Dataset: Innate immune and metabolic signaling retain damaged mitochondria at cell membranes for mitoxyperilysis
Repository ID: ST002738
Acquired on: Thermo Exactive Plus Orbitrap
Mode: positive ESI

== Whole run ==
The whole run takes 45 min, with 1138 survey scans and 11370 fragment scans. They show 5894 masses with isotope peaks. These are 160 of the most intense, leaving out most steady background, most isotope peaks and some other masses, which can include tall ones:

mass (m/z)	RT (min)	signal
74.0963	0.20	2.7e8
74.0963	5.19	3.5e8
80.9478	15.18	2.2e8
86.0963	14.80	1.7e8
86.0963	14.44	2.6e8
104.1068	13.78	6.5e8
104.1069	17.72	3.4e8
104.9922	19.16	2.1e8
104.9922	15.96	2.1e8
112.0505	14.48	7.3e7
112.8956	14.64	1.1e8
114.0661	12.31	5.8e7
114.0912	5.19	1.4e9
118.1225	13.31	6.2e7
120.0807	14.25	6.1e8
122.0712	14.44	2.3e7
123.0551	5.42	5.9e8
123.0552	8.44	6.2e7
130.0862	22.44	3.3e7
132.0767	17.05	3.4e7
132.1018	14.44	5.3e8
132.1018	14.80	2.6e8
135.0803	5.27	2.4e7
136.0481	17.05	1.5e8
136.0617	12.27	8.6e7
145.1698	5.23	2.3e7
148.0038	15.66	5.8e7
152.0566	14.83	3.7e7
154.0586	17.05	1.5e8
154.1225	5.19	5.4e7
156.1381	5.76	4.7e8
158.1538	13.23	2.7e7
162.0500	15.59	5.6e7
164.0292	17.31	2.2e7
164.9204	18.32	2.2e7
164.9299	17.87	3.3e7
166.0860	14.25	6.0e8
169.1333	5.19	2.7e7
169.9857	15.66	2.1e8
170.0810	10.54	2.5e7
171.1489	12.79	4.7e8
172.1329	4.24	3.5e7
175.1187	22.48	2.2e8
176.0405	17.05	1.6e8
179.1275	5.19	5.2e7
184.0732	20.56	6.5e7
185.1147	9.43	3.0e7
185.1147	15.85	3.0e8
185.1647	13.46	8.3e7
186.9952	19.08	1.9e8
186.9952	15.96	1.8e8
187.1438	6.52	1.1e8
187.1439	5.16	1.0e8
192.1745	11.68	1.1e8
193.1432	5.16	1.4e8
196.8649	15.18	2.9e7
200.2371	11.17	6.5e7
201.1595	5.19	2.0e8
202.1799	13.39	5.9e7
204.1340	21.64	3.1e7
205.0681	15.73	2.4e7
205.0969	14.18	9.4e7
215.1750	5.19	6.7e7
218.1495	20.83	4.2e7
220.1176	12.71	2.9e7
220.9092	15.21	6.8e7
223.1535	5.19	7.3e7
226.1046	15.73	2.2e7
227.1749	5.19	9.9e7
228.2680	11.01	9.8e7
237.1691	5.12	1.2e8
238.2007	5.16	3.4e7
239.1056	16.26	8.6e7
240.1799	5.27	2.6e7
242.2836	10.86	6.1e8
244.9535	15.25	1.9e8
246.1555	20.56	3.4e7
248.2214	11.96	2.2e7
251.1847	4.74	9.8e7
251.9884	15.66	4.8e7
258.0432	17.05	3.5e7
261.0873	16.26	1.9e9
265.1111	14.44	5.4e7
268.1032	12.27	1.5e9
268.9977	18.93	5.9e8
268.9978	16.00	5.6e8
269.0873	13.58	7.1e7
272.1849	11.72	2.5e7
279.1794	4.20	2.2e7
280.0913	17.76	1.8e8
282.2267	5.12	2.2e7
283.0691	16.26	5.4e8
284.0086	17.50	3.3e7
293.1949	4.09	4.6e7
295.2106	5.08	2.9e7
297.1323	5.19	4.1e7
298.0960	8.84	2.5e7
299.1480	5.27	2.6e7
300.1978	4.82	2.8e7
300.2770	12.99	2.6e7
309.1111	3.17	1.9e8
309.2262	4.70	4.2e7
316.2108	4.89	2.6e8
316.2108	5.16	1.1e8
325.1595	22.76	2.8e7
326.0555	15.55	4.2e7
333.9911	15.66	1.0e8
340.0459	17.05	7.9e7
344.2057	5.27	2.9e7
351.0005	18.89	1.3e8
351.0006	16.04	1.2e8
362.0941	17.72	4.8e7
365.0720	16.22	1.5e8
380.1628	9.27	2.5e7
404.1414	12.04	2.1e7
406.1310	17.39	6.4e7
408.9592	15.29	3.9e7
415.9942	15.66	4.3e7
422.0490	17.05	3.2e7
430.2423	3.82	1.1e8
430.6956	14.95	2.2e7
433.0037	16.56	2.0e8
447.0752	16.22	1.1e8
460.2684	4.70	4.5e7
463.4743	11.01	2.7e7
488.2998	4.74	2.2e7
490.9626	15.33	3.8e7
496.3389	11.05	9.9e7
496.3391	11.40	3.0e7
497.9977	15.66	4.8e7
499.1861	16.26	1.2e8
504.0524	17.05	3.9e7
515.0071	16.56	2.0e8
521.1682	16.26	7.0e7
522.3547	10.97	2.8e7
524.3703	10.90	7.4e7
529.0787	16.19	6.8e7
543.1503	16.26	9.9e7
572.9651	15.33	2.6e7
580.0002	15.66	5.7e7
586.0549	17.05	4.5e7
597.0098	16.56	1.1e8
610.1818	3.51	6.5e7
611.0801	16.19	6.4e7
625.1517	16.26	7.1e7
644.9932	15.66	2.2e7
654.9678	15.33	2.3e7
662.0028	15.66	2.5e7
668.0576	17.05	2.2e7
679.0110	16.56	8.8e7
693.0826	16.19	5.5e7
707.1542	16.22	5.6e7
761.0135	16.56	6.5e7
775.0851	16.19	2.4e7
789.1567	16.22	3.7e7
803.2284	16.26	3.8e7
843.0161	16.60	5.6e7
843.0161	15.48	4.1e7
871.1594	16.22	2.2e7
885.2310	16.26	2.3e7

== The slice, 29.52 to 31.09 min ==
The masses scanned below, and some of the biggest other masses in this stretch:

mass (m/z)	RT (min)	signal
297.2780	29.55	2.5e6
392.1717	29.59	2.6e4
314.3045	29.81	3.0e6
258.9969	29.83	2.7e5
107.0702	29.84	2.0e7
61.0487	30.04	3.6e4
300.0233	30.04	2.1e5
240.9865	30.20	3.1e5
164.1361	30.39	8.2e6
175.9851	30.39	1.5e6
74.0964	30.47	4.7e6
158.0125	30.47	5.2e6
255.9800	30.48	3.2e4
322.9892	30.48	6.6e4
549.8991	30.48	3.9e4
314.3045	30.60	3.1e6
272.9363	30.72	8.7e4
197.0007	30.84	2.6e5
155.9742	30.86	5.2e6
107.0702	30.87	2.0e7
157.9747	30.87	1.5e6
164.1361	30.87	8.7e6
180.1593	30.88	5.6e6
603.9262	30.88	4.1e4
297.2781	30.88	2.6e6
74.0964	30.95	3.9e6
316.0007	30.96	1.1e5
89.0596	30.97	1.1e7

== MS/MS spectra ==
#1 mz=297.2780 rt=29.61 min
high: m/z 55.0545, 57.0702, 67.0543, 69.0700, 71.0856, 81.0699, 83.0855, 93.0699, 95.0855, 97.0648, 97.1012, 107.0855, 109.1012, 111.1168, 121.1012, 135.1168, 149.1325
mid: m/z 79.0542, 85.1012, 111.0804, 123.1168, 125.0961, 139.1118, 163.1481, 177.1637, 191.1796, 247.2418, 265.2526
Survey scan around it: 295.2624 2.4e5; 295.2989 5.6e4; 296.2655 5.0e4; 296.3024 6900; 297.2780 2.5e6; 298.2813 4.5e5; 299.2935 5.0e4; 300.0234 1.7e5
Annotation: A weak lead: FA 18:1 methyl ester, C19H36O2, [M+H]+. (p = 0.65).
Peaks: 55.0545 = C4H7+ | 57.0702 = C4H9+ | 67.0543 = C5H7+ | 69.0700 = C5H9+ | 71.0856 = C5H11+ | 79.0542 = C6H7+ | 81.0699 = C6H9+ | 83.0855 = C6H11+ | 85.1012 = C6H13+ | 93.0699 = C7H9+ | 95.0855 = C7H11+ | 97.0648 = C6H9O+ | 97.1012 = C7H13+ | 107.0855 = C8H11+ | 109.1012 = C8H13+ | 111.0804 = C7H11O+ | 111.1168 = C8H15+ | 121.1012 = C9H13+ | 123.1168 = C9H15+ | 125.0961 = C8H13O+ | 135.1168 = C10H15+ | 139.1118 = C9H15O+ | 149.1325 = C11H17+ | 163.1481 = C12H19+ | 247.2418 = C18H31+ | 265.2526 = C18H33O+ loss of CH4O

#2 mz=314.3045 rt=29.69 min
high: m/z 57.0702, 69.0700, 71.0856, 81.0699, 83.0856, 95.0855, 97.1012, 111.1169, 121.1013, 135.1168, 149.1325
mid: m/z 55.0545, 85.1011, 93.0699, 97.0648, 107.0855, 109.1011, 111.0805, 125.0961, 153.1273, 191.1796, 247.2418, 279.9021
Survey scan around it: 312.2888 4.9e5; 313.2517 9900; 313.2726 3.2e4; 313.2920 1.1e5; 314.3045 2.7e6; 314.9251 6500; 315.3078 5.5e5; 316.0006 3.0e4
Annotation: Likely formula C19H36O2 ([M+NH4]+, ion C19H40NO2+). (p = 0.72).
Peaks: 55.0545 = C4H7+ | 57.0702 = C4H9+ | 69.0700 = C5H9+ | 71.0856 = C5H11+ | 81.0699 = C6H9+ | 83.0856 = C6H11+ | 85.1011 = C6H13+ | 93.0699 = C7H9+ | 95.0855 = C7H11+ | 97.0648 = C6H9O+ | 97.1012 = C7H13+ | 107.0855 = C8H11+ | 109.1011 = C8H13+ | 111.0805 = C7H11O+ | 111.1169 = C8H15+ | 121.1013 = C9H13+ | 125.0961 = C8H13O+ | 135.1168 = C10H15+ | 149.1325 = C11H17+ | 153.1273 = C10H17O+ | 247.2418 = C18H31+

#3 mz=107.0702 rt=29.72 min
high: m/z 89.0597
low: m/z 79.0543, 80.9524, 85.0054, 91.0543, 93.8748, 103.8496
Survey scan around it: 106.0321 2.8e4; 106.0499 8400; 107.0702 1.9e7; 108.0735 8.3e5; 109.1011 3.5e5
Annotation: Best ion formula, uncertain: C4H11O3+. This spectrum alone may not be enough to confirm it. (p = 0.82).
Peaks: 89.0597 = C4H9O2+ loss of H2O
Ranked candidates for C4H10O3 [M+H]+: Diethylene glycol, OCCOCCO, p=0.35 | 4-hydroperoxybutan-1-ol, OCCCCOO, p=0.08 | 3-hydroperoxybutan-2-ol, CC(O)C(C)OO, p=0.04 | not listed, p=0.53

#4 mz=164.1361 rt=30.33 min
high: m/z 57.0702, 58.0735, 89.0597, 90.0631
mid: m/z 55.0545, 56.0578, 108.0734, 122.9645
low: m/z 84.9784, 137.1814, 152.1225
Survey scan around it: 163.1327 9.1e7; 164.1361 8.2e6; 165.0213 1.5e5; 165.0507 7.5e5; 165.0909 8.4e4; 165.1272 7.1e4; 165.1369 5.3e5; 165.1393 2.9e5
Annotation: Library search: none. No confident formula. Mass differences fit C4H8 to 108.0734.

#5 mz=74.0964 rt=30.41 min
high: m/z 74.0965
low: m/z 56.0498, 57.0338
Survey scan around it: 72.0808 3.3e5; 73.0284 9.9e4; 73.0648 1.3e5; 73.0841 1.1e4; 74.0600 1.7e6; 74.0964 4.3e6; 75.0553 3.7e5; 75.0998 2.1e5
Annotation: Best ion formula, uncertain: C4H12N+.

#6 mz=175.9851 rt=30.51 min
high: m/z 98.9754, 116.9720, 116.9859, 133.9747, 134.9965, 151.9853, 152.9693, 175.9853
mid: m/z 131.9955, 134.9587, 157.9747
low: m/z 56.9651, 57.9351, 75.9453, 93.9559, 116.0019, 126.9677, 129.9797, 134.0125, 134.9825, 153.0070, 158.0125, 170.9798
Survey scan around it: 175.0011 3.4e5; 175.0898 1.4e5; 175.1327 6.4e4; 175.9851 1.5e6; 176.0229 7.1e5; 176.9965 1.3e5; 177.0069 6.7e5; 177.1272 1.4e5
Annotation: Likely inorganic or metal-containing ion. (p = 0.80)

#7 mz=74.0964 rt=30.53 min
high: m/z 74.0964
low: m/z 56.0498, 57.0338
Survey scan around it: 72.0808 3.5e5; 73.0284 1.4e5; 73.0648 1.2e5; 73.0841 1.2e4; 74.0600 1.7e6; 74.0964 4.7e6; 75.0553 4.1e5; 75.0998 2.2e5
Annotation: Best ion formula, uncertain: C4H12N+.

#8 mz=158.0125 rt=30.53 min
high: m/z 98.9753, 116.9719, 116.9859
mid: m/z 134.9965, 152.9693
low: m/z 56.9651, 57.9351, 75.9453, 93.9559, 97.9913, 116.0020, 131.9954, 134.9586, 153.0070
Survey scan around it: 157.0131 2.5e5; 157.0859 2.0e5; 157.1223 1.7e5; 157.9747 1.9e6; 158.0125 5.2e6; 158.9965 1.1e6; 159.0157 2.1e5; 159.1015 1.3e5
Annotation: Likely inorganic or metal-containing ion. (p = 0.80)

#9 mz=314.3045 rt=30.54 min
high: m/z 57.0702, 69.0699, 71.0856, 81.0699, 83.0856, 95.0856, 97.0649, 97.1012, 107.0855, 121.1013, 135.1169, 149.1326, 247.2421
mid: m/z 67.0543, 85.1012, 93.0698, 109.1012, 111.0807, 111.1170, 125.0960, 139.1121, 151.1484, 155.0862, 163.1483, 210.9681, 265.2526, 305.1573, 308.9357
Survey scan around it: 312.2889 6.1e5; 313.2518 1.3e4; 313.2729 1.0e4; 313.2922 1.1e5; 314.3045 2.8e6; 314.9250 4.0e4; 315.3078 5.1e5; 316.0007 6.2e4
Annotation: Likely formula C19H36O2 ([M+NH4]+, ion C19H40NO2+). (p = 0.72). Likely class: Fatty Acyls.
Peaks: 57.0702 = C4H9+ | 67.0543 = C5H7+ | 69.0699 = C5H9+ | 71.0856 = C5H11+ | 81.0699 = C6H9+ | 83.0856 = C6H11+ | 85.1012 = C6H13+ | 93.0698 = C7H9+ | 95.0856 = C7H11+ | 97.0649 = C6H9O+ | 97.1012 = C7H13+ | 107.0855 = C8H11+ | 109.1012 = C8H13+ | 111.0807 = C7H11O+ | 111.1170 = C8H15+ | 121.1013 = C9H13+ | 125.0960 = C8H13O+ | 135.1169 = C10H15+ | 139.1121 = C9H15O+ | 149.1326 = C11H17+ | 151.1484 = C11H19+ | 163.1483 = C12H19+ | 247.2421 = C18H31+ | 265.2526 = C18H33O+

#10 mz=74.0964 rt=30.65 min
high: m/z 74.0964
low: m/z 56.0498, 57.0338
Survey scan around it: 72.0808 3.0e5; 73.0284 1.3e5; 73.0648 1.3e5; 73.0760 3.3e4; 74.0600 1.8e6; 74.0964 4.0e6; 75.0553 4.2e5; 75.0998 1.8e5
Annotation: Best ion formula, uncertain: C4H12N+.

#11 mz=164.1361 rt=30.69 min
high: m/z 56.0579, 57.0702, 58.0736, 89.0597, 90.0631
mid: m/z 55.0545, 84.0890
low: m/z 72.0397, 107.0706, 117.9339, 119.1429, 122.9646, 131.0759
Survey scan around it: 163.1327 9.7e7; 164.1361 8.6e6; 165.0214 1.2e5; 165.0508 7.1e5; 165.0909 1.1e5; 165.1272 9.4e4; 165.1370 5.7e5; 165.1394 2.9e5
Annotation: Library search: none. No confident formula.

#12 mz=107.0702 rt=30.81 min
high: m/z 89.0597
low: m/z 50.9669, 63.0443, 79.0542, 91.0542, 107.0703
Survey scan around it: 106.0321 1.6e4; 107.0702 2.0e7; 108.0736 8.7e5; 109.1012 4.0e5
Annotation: [M+H]+ of C4H10O3, probably Diethylene glycol, OCCOCCO. (p = 0.71). Likely class: Organooxygen compounds.
Peaks: 63.0443 = C2H7O2+ loss of C2H4O | 89.0597 = C4H9O2+ loss of H2O | 107.0703 = precursor
Ranked candidates for C4H10O3 [M+H]+: Diethylene glycol, OCCOCCO, p=0.71 | not listed, p=0.29

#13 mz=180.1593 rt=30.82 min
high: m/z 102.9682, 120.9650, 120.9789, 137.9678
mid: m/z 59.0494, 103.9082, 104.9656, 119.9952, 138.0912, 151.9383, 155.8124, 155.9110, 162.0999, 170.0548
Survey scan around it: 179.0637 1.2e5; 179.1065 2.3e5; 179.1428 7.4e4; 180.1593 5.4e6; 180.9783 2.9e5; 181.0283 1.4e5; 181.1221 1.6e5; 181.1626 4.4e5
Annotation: Likely inorganic or metal-containing ion. (p = 0.80)

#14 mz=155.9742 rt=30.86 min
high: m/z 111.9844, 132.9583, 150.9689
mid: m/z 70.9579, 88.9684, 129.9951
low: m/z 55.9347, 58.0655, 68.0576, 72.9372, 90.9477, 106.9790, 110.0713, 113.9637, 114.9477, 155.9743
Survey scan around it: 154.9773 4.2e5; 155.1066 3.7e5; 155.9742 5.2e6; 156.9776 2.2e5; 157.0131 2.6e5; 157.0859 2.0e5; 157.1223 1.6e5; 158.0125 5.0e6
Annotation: Likely inorganic or metal-containing ion. (p = 0.80)

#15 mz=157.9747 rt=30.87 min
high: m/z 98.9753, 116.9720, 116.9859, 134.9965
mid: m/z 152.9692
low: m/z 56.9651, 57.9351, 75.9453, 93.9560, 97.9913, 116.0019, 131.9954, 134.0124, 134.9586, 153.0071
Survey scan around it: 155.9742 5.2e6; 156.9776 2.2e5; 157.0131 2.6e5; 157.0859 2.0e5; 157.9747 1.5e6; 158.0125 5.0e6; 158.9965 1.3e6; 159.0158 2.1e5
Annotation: Likely inorganic or metal-containing ion. This scan alone may not settle the call. (p = 0.78) The spectrum may be mixed.

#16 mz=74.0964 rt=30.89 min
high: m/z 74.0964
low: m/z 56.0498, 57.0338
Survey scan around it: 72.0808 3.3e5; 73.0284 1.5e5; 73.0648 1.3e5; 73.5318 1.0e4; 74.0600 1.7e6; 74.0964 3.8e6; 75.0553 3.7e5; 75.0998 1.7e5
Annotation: Ion formula C4H12N+; adduct and structure open. This scan alone may not settle the call.

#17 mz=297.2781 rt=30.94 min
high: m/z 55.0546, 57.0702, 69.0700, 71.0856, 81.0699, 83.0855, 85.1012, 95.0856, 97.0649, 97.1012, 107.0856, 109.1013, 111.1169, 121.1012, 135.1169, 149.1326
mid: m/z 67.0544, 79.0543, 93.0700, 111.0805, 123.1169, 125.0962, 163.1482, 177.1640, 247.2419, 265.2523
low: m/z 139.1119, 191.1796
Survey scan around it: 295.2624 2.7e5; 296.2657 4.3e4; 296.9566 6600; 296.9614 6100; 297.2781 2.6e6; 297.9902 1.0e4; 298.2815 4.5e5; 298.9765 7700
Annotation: A weak lead: FA 18:1 methyl ester, C19H36O2, [M+H]+. (p = 0.65).
Peaks: 55.0546 = C4H7+ | 57.0702 = C4H9+ | 67.0544 = C5H7+ | 69.0700 = C5H9+ | 71.0856 = C5H11+ | 79.0543 = C6H7+ | 81.0699 = C6H9+ | 83.0855 = C6H11+ | 85.1012 = C6H13+ | 93.0700 = C7H9+ | 95.0856 = C7H11+ | 97.0649 = C6H9O+ | 97.1012 = C7H13+ | 107.0856 = C8H11+ | 109.1013 = C8H13+ | 111.0805 = C7H11O+ | 111.1169 = C8H15+ | 121.1012 = C9H13+ | 123.1169 = C9H15+ | 125.0962 = C8H13O+ | 135.1169 = C10H15+ | 139.1119 = C9H15O+ | 149.1326 = C11H17+ | 163.1482 = C12H19+ | 247.2419 = C18H31+ | 265.2523 = C18H33O+ loss of CH4O

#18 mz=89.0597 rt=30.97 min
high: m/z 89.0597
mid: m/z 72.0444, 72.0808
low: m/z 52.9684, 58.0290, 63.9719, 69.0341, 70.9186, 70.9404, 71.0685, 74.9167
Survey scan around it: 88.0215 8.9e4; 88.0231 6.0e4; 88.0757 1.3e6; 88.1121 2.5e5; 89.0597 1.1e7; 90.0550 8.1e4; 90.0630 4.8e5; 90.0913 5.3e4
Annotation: Best ion formula, uncertain: C4H9O2+. Another ion of the same compound would help confirm this.

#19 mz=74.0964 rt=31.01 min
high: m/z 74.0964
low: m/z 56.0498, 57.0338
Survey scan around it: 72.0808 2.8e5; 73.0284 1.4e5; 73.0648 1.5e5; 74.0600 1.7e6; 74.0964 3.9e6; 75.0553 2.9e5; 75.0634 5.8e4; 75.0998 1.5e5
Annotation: Best ion formula, uncertain: C4H12N+.

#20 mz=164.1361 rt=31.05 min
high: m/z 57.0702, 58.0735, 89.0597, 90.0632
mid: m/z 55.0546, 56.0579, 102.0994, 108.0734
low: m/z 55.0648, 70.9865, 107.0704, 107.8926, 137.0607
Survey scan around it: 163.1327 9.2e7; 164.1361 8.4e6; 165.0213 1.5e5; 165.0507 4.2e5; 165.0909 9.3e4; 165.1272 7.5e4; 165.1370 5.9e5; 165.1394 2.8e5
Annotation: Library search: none. No confident formula. Mass differences fit C4H8 to 108.0734.

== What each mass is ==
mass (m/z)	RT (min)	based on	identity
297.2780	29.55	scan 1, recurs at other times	tentatively FA 18:1 methyl ester, C19H36O2 [M+H]+ (perhaps background, or a peak's tail)
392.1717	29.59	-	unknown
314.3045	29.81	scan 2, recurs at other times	probably C19H36O2 [M+NH4]+ (perhaps background, or a peak's tail)
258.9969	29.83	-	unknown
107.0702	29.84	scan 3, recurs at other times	tentatively C4H11O3+ (perhaps background, or a peak's tail)
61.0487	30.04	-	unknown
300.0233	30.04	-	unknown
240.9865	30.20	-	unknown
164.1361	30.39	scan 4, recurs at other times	unknown (perhaps background, or a peak's tail)
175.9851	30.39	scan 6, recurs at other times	probably an inorganic or metal-containing ion (perhaps background, or a peak's tail)
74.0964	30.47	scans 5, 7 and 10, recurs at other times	tentatively C4H12N+ (perhaps background, or a peak's tail)
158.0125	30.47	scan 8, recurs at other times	probably an inorganic or metal-containing ion (perhaps background, or a peak's tail)
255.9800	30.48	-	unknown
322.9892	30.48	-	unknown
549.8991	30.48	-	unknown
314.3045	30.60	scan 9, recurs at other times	probably C19H36O2 [M+NH4]+ (perhaps background, or a peak's tail)
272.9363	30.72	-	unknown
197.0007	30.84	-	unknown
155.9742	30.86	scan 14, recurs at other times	probably an inorganic or metal-containing ion (perhaps background, or a peak's tail)
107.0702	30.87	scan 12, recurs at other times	likely Diethylene glycol, C4H10O3 [M+H]+, usually a lab contaminant (perhaps background, or a peak's tail)
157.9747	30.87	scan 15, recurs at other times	probably an inorganic or metal-containing ion (perhaps background, or a peak's tail)
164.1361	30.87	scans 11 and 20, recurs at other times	unknown (perhaps background, or a peak's tail)
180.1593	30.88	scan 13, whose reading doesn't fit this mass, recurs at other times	unknown (perhaps background, or a peak's tail)
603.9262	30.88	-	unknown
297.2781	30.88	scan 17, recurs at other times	tentatively FA 18:1 methyl ester, C19H36O2 [M+H]+ (perhaps background, or a peak's tail)
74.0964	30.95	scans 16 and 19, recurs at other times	probably C4H12N+ (perhaps background, or a peak's tail)
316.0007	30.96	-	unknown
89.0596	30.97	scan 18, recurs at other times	tentatively C4H9O2+ (perhaps background, or a peak's tail)